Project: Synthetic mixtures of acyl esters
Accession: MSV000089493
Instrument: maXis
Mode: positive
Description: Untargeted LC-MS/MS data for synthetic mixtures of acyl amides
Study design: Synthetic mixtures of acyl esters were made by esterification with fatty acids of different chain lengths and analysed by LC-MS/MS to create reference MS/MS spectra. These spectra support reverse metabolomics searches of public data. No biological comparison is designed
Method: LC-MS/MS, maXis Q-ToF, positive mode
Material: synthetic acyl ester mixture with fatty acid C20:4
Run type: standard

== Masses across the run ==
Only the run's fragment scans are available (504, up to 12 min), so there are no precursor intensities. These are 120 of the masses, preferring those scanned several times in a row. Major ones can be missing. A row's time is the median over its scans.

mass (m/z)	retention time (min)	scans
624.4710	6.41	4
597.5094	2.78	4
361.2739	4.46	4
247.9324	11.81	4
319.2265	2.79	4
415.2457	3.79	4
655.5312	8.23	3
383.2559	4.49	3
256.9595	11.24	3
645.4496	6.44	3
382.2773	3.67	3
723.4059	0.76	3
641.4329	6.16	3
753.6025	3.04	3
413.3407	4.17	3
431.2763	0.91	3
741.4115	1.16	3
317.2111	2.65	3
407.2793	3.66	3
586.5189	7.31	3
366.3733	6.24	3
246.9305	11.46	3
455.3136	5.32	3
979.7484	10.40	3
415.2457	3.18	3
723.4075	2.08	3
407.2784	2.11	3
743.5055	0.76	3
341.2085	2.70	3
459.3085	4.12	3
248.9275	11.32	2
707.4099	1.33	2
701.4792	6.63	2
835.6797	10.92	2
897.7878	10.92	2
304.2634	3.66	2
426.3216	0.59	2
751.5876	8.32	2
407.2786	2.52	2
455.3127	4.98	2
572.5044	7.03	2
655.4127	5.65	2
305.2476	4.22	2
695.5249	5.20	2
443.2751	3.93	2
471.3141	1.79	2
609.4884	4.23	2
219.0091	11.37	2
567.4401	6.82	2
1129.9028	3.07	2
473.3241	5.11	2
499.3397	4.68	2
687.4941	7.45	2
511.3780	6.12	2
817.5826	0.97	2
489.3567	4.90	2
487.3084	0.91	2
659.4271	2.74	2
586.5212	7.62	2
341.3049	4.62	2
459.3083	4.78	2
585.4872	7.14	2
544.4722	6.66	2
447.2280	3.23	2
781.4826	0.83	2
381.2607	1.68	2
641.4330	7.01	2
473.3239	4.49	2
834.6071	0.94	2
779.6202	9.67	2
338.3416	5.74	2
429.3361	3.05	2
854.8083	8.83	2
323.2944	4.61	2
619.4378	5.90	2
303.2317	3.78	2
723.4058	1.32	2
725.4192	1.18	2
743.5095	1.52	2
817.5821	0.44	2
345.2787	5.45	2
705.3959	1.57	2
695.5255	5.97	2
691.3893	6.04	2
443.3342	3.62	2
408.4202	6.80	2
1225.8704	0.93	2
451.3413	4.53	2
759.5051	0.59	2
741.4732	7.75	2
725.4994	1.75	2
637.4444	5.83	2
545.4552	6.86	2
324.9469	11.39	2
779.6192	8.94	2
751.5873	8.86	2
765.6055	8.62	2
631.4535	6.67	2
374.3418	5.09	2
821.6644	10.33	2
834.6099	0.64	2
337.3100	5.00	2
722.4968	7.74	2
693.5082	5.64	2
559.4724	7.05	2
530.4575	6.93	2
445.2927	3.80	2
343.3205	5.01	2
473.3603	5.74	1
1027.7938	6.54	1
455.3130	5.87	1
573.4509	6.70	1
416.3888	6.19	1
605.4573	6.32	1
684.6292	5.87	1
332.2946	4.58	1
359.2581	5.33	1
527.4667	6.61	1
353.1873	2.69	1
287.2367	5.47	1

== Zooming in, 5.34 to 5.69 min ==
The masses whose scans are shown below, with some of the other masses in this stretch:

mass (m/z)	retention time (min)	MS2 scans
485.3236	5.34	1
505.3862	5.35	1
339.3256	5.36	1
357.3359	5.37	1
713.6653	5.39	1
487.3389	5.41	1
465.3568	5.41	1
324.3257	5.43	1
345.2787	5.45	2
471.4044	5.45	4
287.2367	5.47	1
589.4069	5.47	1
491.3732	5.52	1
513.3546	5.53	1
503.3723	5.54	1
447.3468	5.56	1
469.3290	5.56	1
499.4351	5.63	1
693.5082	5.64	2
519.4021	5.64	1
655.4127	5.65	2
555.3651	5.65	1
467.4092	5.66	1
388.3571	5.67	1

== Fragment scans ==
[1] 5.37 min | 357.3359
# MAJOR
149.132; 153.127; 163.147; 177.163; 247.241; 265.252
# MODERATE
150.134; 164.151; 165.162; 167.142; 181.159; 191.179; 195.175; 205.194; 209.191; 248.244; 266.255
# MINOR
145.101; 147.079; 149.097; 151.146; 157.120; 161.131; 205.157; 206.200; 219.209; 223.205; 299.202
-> Likely formula C22H44O3 ([M+H]+, ion C22H45O3+). Class: Fatty Acyls.
Peak formulas, by exact mass:
  191.179 = C14H23+
  181.159 = C12H21O+
  177.163 = C13H21+
  167.142 = C11H19O+
  163.147 = C12H19+
  153.127 = C10H17O+

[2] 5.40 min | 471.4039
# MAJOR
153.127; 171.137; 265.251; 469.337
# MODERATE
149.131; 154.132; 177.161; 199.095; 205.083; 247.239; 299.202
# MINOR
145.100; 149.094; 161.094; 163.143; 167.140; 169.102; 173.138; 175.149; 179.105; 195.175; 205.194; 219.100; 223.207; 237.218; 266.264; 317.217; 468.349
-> Likely formula C28H54O5 ([M+H]+, ion C28H55O5+). Class: Fatty Acyls.
Peak formulas, by exact mass:
  265.251 = C18H33O+
  205.194 = C15H25+
  199.095 = C10H15O4+
  195.175 = C13H23O+
  171.137 = C10H19O2+
  153.127 = C10H17O+

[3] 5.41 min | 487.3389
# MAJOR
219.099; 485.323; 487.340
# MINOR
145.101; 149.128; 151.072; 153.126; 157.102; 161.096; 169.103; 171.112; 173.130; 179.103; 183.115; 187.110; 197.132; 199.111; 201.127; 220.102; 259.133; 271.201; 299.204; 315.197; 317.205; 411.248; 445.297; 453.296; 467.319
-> Tentative composition C28H48NaO5+.
Peak formulas, by exact mass:
  487.340 = precursor
  271.201 = C17H28NaO+
  219.099 = C11H16NaO3+
  199.111 = C14H15O+
  197.132 = C15H17+
  179.103 = C9H16NaO2+
  161.096 = C11H13O+
  153.126 = C10H17O+
  151.072 = C7H12NaO2+

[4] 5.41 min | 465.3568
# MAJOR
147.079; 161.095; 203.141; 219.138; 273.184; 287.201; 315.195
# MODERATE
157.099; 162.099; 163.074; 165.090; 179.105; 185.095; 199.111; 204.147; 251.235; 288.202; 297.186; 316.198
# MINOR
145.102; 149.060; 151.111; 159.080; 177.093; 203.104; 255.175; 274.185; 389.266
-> Tentative composition C28H49O5+.
Peak formulas, by exact mass:
  219.138 = C14H19O2+
  203.141 = C14H19O+
  199.111 = C14H15O+
  185.095 = C13H13O+
  179.105 = C11H15O2+
  165.090 = C10H13O2+
  163.074 = C10H11O2+
  161.095 = C11H13O+
  159.080 = C11H11O+
  151.111 = C10H15O+
  147.079 = C10H11O+

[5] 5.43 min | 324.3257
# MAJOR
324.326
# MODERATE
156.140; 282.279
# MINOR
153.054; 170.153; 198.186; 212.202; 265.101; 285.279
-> Composition C21H42NO+; not identified further.
Peak formulas, by exact mass:
  324.326 = precursor
  282.279 = C18H36NO+ (C3H6 lost)
  198.186 = C12H24NO+
  170.153 = C10H20NO+
Chance of each structure for C21H41NO [M+H]+:
  N-propyloctadec-9-enamide, CCCCCCCCC=CCCCCCCCC(=O)NCCC (0.14)
  other (0.86)

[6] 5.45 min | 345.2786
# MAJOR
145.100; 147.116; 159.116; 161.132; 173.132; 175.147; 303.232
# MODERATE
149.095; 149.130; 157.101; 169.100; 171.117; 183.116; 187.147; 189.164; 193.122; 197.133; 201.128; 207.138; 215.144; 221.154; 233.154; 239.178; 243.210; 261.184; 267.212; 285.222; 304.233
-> A weak lead: FA 20:5 ester of isopropanol, C23H36O2, [M+H]+.
Peak formulas, by exact mass:
  303.232 = C20H31O2+ (C3H6 lost)
  261.184 = C17H25O2+ (C6H12 lost)
  243.210 = C18H27+
  233.154 = C15H21O2+
  207.138 = C13H19O2+
  193.122 = C12H17O2+
  189.164 = C14H21+
  187.147 = C14H19+
  183.116 = C14H15+
  175.147 = C13H19+
  173.132 = C13H17+
  171.117 = C13H15+
  169.100 = C13H13+
  149.095 = C10H13O+
  147.116 = C11H15+

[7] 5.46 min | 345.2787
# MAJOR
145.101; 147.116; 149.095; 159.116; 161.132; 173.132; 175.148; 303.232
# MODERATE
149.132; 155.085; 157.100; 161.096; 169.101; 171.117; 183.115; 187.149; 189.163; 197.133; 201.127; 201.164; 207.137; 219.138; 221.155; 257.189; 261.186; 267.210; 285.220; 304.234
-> A weak lead: FA 20:5 ester of isopropanol, C23H36O2, [M+H]+.
Peak formulas, by exact mass:
  303.232 = C20H31O2+ (C3H6 lost)
  285.220 = C20H29O+ (C3H8O lost)
  267.210 = C20H27+
  257.189 = C18H25O+ (C5H12O lost)
  219.138 = C14H19O2+
  207.137 = C13H19O2+
  201.164 = C15H21+
  201.127 = C14H17O+
  189.163 = C14H21+
  183.115 = C14H15+
  175.148 = C13H19+
  173.132 = C13H17+
  171.117 = C13H15+
  169.101 = C13H13+
  161.096 = C11H13O+
  155.085 = C12H11+
  149.095 = C10H13O+
  147.116 = C11H15+

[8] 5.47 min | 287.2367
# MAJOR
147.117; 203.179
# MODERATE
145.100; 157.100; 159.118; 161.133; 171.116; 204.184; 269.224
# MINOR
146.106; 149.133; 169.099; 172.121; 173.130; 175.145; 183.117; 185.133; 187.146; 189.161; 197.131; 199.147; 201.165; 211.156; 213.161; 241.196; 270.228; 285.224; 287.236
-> Composition C20H31O+; not identified further. Class: Prenol lipids.
Peak formulas, by exact mass:
  287.236 = precursor
  203.179 = C15H23+ (C5H8O lost)
  199.147 = C15H19+ (C5H12O lost)
  171.116 = C13H15+
  147.117 = C11H15+

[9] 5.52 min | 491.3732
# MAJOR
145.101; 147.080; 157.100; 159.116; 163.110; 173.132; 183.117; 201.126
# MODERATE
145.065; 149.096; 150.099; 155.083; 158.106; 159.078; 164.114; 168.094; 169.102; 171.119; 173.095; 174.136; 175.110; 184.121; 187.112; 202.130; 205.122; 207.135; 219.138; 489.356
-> Small ions: 173.132 C13H17+, 149.096 C10H13O+.

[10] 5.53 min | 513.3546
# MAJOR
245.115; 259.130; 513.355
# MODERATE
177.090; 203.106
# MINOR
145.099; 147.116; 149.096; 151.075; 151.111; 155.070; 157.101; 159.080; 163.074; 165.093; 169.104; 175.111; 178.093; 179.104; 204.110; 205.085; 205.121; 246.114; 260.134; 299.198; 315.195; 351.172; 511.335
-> Small ions: 149.096 C10H13O+.

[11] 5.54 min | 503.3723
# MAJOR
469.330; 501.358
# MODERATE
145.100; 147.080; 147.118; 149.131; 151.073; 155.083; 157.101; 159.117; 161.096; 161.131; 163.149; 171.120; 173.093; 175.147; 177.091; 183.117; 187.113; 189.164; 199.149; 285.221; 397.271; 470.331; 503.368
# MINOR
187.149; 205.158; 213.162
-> Tentative composition C31H51O5+.
Peak formulas, by exact mass:
  503.368 = precursor
  469.330 = C30H45O4+
  285.221 = C20H29O+
  205.158 = C14H21O+
  189.164 = C14H21+
  183.117 = C14H15+
  177.091 = C11H13O2+
  175.147 = C13H19+
  161.096 = C11H13O+
  147.080 = C10H11O+

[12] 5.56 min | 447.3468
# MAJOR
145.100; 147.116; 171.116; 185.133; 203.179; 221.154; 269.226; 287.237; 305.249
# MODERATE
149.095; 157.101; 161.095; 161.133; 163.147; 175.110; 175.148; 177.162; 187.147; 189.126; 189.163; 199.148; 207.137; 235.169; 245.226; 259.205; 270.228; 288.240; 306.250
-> [M+H]+ of *OC(CCCCC)CC(=O)O with * = one 20:4 acyl chain, C28H46O4; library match, given at the level the spectrum supports.
Peak formulas, by exact mass:
  287.237 = C20H31O+
  269.226 = C20H29+
  259.205 = C18H27O+
  245.226 = C18H29+
  235.169 = C15H23O2+
  221.154 = C14H21O2+
  207.137 = C13H19O2+
  203.179 = C15H23+
  199.148 = C15H19+
  189.163 = C14H21+
  189.126 = C13H17O+
  187.147 = C14H19+
  185.133 = C14H17+
  177.162 = C13H21+
  175.148 = C13H19+
  171.116 = C13H15+
  163.147 = C12H19+
  161.095 = C11H13O+
  149.095 = C10H13O+
  147.116 = C11H15+

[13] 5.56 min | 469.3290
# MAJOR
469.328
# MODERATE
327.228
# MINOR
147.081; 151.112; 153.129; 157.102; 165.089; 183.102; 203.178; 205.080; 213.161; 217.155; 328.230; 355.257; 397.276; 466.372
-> Appears at about the same time as scan 12, and together they fit one molecule, C28H46O4, as [M+H]+ there and [M+Na]+ here. [M+Na]+ of C28H46O4; a weak lead is CCCCCC=CCC=CCC=CCC=CCCCC(=O)OC(CCCCC)CC(=O)O or something close to it.
Peak formulas, by exact mass:
  469.328 = precursor
  327.228 = C20H32NaO2+
  203.178 = C15H23+
  165.089 = C8H14NaO2+
  151.112 = C10H15O+
  147.081 = C10H11O+
Chance of each structure for C28H46O4 [M+Na]+:
  CCCCCC=CCC=CCC=CCC=CCCCC(=O)OC(CCCCC)CC(=O)O (0.36)
  CCC=CCC=CCC=CCC=CCCCCCCC(=O)OC(CCC)CCCC(=O)O (0.03)
  other (0.61)

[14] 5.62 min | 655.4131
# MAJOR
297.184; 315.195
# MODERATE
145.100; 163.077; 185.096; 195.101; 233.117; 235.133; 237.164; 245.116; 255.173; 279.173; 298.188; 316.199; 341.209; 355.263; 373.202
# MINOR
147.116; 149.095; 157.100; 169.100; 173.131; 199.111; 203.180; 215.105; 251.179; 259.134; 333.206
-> Small ions: 173.131 C13H17+, 169.100 C13H13+, 147.116 C11H15+.

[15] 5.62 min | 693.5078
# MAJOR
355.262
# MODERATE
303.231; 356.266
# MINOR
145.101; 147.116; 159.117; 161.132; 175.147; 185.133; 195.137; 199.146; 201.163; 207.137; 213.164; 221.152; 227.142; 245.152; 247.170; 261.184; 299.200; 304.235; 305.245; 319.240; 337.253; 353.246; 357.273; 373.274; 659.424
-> [M+H]+ of *OC1CCC2(C)C(C1)CC(O)C1C2CC(O)C2(C)C(C(C)CCC(=O)O)CCC12 with * = one 20:5 acyl chain, C44H68O6; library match, given at the level the spectrum supports.
Peak formulas, by exact mass:
  355.262 = C24H35O2+
  353.246 = C24H33O2+
  337.253 = C24H33O+
  319.240 = C24H31+
  303.231 = C20H31O2+
  261.184 = C17H25O2+
  245.152 = C16H21O2+
  227.142 = C16H19O+
  221.152 = C14H21O2+
  213.164 = C16H21+
  207.137 = C13H19O2+
  201.163 = C15H21+
  199.146 = C15H19+
  195.137 = C12H19O2+
  175.147 = C13H19+
  147.116 = C11H15+

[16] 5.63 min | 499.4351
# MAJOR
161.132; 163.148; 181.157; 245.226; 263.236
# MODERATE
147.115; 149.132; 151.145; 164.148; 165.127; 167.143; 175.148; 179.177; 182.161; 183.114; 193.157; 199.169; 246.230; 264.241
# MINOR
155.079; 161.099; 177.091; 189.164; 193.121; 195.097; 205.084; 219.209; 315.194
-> Likely formula C30H58O5 ([M+H]+, ion C30H59O5+). This scan alone may not settle the call.
Peak formulas, by exact mass:
  263.236 = C18H31O+
  245.226 = C18H29+
  219.209 = C16H27+
  199.169 = C12H23O2+
  193.121 = C12H17O2+
  189.164 = C14H21+
  177.091 = C11H13O2+
  175.148 = C13H19+
  167.143 = C11H19O+
  165.127 = C11H17O+
  163.148 = C12H19+
Chance of each structure for C30H58O5 [M+H]+:
  15-(15-hydroxypentadecanoyloxy)pentadecanoic acid, O=C(O)CCCCCCCCCCCCCCOC(=O)CCCCCCCCCCCCCCO (0.37)
  other (0.63)

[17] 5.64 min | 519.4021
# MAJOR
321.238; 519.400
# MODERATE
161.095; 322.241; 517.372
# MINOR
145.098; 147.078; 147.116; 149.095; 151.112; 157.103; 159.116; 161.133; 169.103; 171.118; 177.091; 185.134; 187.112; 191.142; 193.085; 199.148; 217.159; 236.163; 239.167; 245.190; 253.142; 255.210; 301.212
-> Tentative composition C32H55O5+. This scan alone may not settle the call.

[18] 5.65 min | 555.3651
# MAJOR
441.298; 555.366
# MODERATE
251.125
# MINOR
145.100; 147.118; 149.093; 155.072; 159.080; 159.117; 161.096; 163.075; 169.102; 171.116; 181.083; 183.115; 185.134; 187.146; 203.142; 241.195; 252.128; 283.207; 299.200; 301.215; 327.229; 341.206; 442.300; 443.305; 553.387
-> Tentative composition C32H52NaO6+.
Peak formulas, by exact mass:
  555.366 = precursor
  341.206 = C20H30NaO3+
  327.229 = C20H32NaO2+
  301.215 = C20H29O2+
  299.200 = C20H27O2+
  251.125 = C12H20NaO4+

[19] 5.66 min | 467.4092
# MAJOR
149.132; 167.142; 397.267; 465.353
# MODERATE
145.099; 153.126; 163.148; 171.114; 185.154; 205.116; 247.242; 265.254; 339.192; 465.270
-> Likely 3-hydroxy undecanoic acid-C18:1, CCCCCCCCC=CCCCCCCCC(=O)OC(CCCCCCCC)CC(=O)O or a close isomer (C29H54O4, [M+H]+).

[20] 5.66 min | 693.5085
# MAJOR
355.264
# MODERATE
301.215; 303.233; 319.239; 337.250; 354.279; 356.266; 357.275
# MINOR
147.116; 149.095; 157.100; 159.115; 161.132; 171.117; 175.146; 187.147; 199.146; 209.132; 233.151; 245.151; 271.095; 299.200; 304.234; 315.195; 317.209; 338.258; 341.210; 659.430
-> Small ions: 171.117 C13H15+, 149.095 C10H13O+, 147.116 C11H15+. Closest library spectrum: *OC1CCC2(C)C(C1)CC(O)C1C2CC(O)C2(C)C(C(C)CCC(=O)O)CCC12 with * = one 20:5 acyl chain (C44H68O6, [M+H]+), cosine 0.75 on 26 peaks; too weak to name it.

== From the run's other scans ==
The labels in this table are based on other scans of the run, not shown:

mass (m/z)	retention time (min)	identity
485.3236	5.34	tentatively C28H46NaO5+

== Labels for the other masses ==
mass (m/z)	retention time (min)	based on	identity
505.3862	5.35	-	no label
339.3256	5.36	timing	probably [M+H-H2O]+ of the molecule that gives 357.3359 (C22H44O3)
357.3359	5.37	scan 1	probably C22H44O3 [M+H]+
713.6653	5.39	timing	probably [2M+H]+ of the molecule that gives 357.3359 (C22H44O3)
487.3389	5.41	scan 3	tentatively C28H48NaO5+
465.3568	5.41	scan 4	tentatively C28H49O5+
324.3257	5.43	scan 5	C21H42NO+
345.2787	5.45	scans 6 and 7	tentatively FA 20:5 ester of isopropanol, C23H36O2 [M+H]+
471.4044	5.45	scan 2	probably C28H54O5 [M+H]+
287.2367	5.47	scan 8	C20H31O+
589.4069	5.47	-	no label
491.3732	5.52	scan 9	no label
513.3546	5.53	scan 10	no label
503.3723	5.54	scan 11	tentatively C31H51O5+
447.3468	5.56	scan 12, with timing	probably [M+H]+ of the molecule that gives 469.3290 (tentatively CCCCCC=CCC=CCC=CCC=CCCCC(=O)OC(CCCCC)CC(=O)O or an isomer)
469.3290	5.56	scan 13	tentatively CCCCCC=CCC=CCC=CCC=CCCCC(=O)OC(CCCCC)CC(=O)O or an isomer, C28H46O4 [M+Na]+
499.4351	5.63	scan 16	probably C30H58O5 [M+H]+
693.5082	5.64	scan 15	probably C44H68O6 [M+H]+
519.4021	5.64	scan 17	tentatively C32H55O5+
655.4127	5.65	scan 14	no label
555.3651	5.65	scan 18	tentatively C32H52NaO6+
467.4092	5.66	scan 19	likely 3-hydroxy undecanoic acid-C18:1 or an isomer, C29H54O4 [M+H]+
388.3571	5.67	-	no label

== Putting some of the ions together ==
- At 5.37 min, 3 masses probably come from one molecule, C22H44O3: 357.3359 [M+H]+, 339.3256 [M+H-H2O]+ and 713.6653 [2M+H]+.
- At 5.56 min, 2 masses probably come from one molecule, tentatively CCCCCC=CCC=CCC=CCC=CCCCC(=O)OC(CCCCC)CC(=O)O or an isomer (C28H46O4): 469.3290 [M+Na]+ and 447.3468 [M+H]+.